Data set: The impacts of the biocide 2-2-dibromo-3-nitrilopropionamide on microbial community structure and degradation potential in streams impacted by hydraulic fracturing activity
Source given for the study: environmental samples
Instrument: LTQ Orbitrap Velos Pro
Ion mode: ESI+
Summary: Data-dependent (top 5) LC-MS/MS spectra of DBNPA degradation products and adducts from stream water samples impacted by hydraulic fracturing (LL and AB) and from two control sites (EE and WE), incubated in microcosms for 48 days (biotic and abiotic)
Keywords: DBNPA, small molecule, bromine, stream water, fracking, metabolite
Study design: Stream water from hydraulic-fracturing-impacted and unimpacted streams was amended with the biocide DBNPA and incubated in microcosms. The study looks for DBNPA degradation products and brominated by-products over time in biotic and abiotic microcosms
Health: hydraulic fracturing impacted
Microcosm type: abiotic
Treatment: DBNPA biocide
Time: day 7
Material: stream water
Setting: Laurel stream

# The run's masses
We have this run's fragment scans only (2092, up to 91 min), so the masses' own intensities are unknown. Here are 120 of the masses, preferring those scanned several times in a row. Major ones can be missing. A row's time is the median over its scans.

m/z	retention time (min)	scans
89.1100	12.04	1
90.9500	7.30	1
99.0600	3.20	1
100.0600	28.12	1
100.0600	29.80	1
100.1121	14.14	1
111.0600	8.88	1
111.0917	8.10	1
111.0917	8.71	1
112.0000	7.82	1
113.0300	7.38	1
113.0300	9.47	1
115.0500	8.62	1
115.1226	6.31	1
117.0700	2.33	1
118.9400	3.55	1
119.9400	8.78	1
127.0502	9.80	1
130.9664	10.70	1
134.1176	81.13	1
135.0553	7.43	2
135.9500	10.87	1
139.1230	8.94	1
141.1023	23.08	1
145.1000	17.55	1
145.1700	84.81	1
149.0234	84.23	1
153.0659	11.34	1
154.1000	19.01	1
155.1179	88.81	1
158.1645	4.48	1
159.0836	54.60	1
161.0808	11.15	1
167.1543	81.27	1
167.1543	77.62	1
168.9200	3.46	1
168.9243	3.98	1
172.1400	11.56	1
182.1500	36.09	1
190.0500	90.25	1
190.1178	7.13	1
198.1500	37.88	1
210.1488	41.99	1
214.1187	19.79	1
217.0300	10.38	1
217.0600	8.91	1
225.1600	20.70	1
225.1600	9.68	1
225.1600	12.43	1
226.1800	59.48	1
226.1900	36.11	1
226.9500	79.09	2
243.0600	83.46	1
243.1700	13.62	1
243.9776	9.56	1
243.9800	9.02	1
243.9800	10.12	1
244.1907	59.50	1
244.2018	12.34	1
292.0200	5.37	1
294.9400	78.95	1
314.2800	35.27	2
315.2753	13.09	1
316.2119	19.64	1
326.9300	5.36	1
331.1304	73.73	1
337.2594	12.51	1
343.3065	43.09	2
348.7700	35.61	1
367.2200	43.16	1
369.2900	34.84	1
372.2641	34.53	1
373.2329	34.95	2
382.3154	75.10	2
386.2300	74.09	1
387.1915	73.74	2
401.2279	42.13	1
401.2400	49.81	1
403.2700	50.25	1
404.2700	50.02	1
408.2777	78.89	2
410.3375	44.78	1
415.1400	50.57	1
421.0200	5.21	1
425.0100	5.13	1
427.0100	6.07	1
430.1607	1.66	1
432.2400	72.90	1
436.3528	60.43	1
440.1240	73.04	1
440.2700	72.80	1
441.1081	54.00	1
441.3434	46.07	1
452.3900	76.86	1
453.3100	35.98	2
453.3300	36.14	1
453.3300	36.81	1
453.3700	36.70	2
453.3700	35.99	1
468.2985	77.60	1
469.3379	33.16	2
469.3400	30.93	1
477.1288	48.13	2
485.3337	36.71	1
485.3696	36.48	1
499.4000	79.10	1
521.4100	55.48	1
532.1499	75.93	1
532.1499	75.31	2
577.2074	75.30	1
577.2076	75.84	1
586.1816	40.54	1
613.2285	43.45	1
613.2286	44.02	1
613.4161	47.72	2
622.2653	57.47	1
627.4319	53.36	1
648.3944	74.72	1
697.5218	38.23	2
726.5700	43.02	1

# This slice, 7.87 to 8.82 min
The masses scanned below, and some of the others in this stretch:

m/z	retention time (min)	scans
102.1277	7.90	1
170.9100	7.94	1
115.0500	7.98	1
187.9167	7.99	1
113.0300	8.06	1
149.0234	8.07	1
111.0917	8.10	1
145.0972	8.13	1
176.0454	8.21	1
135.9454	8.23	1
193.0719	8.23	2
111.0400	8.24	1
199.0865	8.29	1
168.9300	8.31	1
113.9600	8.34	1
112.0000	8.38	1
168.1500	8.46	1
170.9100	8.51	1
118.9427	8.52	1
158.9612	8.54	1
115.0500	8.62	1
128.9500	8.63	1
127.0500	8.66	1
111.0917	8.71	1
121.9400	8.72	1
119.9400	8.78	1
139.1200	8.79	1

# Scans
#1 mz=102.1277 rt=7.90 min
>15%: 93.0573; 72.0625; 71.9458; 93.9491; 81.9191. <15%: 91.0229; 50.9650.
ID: Composition C6H16N+; not identified further. Some main peaks are unassigned, so the spectrum may be mixed.

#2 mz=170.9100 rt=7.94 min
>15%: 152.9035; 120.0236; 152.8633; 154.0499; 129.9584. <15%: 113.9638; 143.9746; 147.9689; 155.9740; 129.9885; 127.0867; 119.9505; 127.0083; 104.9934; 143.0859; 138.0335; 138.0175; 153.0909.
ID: Reads as inorganic or metal-containing ion. (p = 0.80)

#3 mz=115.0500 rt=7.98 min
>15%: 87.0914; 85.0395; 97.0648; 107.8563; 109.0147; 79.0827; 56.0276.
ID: C4H7N2O2+; most likely C4H6N2O2 as [M+H]+. No structure assigned. Some main peaks are unassigned, so the spectrum may be mixed.

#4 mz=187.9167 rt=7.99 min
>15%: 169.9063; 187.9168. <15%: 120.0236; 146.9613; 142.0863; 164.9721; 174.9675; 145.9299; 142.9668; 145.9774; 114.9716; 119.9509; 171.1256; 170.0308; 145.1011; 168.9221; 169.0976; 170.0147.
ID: Reads as inorganic or metal-containing ion. (p = 0.80)

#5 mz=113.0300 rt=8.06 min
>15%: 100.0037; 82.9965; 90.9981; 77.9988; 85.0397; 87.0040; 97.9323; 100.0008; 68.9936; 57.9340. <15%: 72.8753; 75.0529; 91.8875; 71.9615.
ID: Formula: undetermined. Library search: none.

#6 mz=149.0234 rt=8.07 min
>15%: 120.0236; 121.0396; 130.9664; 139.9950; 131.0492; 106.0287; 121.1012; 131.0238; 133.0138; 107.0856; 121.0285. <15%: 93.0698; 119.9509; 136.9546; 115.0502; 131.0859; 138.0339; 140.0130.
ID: Formula: undetermined. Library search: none.

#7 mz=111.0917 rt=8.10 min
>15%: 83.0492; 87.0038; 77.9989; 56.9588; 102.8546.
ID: Tentative composition C6H11N2+. Some main peaks are unassigned, so the spectrum may be mixed.

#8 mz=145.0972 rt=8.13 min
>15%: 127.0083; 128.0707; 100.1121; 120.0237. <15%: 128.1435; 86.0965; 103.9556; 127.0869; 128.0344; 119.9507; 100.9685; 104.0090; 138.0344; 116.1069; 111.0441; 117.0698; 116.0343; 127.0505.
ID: C6H13N2O2+; most likely C6H12N2O2 as [M+H]+. No structure assigned. Some main peaks are unassigned, so the spectrum may be mixed.

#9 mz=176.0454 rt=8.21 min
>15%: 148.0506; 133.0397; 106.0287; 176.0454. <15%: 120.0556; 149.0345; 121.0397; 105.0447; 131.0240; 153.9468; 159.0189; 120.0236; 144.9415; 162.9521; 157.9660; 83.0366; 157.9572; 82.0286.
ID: Composition C8H6N3O2+; not identified further. (p = 1.00).
Peaks:
m/z 176.0454 C8H6N3O2+ (precursor)
m/z 149.0345 C7H5N2O2+
m/z 148.0506 C7H6N3O+
m/z 133.0397 C7H5N2O+
m/z 121.0397 C6H5N2O+
m/z 120.0556 C6H6N3+
m/z 106.0287 C6H4NO+
m/z 105.0447 C6H5N2+

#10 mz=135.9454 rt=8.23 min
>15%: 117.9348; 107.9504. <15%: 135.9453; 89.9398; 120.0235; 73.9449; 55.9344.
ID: Reads as inorganic or metal-containing ion. (p = 0.80)

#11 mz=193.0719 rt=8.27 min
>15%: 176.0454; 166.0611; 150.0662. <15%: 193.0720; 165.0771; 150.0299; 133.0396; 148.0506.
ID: C8H9N4O2+; most likely C8H8N4O2 as [M+H]+. No structure assigned. (p = 0.77).
Peaks:
m/z 193.0720 C8H9N4O2+ (precursor)
m/z 176.0454 C8H6N3O2+
m/z 166.0611 C7H8N3O2+
m/z 165.0771 C7H9N4O+
m/z 150.0662 C7H8N3O+

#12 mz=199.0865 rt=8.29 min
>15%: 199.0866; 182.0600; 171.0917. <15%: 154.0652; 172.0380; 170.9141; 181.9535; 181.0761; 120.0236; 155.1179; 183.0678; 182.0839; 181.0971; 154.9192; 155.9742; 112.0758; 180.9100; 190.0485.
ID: C12H11N2O+; most likely C12H10N2O as [M+H]+. No structure assigned. (p = 0.94).
Peaks:
m/z 199.0866 C12H11N2O+ (precursor)
m/z 182.0600 C12H8NO+
m/z 181.0761 C12H9N2+
m/z 171.0917 C11H11N2+
m/z 154.0652 C11H8N+

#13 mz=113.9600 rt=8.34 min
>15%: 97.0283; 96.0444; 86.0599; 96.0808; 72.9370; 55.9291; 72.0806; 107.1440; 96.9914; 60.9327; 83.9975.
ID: Formula: undetermined. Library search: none.

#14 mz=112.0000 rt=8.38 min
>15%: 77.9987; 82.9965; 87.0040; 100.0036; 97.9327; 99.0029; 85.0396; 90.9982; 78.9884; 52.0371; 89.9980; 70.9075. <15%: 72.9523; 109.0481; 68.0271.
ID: Formula: undetermined. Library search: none.

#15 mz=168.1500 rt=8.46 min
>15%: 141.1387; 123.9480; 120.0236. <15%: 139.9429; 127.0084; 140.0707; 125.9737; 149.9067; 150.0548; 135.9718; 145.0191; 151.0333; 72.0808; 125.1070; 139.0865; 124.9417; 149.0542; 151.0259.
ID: C9H18N3+; most likely C9H17N3 as [M+H]+. No structure assigned.

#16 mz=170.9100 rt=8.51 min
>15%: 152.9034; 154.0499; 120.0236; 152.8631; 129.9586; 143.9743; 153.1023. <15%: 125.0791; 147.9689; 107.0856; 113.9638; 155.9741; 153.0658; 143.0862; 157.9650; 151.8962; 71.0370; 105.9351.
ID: Reads as inorganic or metal-containing ion. (p = 0.80)

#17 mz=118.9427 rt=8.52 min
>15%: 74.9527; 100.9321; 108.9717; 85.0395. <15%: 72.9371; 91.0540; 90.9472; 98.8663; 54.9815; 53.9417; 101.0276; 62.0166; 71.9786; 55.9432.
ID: Reads as inorganic or metal-containing ion. (p = 0.80)

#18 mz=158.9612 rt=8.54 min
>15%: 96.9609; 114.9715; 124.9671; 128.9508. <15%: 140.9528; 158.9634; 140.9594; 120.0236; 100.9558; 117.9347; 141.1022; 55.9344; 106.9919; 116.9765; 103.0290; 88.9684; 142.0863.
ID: Reads as inorganic or metal-containing ion. (p = 0.80)

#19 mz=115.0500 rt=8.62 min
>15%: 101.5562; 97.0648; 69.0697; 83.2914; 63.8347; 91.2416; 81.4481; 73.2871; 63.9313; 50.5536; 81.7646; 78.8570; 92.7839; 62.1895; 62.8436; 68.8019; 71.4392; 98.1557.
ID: C4H7N2O2+; most likely C4H6N2O2 as [M+H]+. No structure assigned. Some main peaks are unassigned, so the spectrum may be mixed.

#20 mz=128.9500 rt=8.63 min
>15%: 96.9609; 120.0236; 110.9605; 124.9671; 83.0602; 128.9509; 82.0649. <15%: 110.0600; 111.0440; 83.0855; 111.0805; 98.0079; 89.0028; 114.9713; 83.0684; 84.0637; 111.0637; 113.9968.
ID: Reads as inorganic or metal-containing ion. (p = 0.80)

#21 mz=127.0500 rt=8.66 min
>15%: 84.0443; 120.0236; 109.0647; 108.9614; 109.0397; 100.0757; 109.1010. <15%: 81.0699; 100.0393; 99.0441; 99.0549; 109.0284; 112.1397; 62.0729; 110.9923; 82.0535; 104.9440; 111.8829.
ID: C5H7N2O2+; most likely C5H6N2O2 as [M+H]+. No structure assigned. Some main peaks are unassigned, so the spectrum may be mixed.

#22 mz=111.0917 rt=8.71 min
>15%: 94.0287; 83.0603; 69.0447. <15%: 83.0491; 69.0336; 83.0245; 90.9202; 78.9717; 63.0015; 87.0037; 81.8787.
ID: Composition C6H11N2+; not identified further. Some main peaks are unassigned, so the spectrum may be mixed.

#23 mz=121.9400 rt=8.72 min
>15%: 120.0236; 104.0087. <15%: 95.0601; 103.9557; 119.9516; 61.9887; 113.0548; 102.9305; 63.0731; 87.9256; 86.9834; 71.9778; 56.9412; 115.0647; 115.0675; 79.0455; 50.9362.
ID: Reads as inorganic or metal-containing ion. A better scan would help confirm this. (p = 0.76)

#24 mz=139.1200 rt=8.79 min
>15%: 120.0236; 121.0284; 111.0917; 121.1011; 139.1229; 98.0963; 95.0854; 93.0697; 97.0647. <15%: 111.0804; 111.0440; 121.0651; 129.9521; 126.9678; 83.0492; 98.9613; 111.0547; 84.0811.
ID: Tentative composition C8H15N2+. Some main peaks are unassigned, so the spectrum may be mixed.

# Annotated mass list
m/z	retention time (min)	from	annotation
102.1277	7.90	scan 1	probably C6H16N+ (the spectrum may be mixed)
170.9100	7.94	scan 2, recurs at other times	probably an inorganic or metal-containing ion (perhaps background, or a peak's tail)
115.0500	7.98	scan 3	probably C4H6N2O2 [M+H]+ (the spectrum may be mixed)
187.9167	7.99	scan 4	probably an inorganic or metal-containing ion
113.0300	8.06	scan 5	unknown
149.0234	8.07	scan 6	unknown
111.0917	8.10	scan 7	tentatively C6H11N2+ (the spectrum may be mixed)
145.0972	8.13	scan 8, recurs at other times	probably C6H12N2O2 [M+H]+ (the spectrum may be mixed) (perhaps background, or a peak's tail)
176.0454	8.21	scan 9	C8H6N3O2+
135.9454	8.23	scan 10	probably an inorganic or metal-containing ion
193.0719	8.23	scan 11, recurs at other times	probably C8H8N4O2 [M+H]+ (perhaps background, or a peak's tail)
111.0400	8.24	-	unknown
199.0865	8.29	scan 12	probably C12H10N2O [M+H]+
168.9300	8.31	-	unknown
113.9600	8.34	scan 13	unknown
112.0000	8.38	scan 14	unknown
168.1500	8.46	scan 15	probably C9H17N3 [M+H]+
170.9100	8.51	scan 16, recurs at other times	probably an inorganic or metal-containing ion (perhaps background, or a peak's tail)
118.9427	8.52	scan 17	probably an inorganic or metal-containing ion
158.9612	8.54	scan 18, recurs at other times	probably an inorganic or metal-containing ion (perhaps background, or a peak's tail)
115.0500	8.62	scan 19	probably C4H6N2O2 [M+H]+ (the spectrum may be mixed)
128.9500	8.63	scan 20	probably an inorganic or metal-containing ion
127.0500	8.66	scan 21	probably C5H6N2O2 [M+H]+ (the spectrum may be mixed)
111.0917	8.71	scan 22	probably C6H11N2+ (the spectrum may be mixed)
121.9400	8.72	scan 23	probably an inorganic or metal-containing ion
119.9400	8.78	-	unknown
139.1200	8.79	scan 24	tentatively C8H15N2+ (the spectrum may be mixed)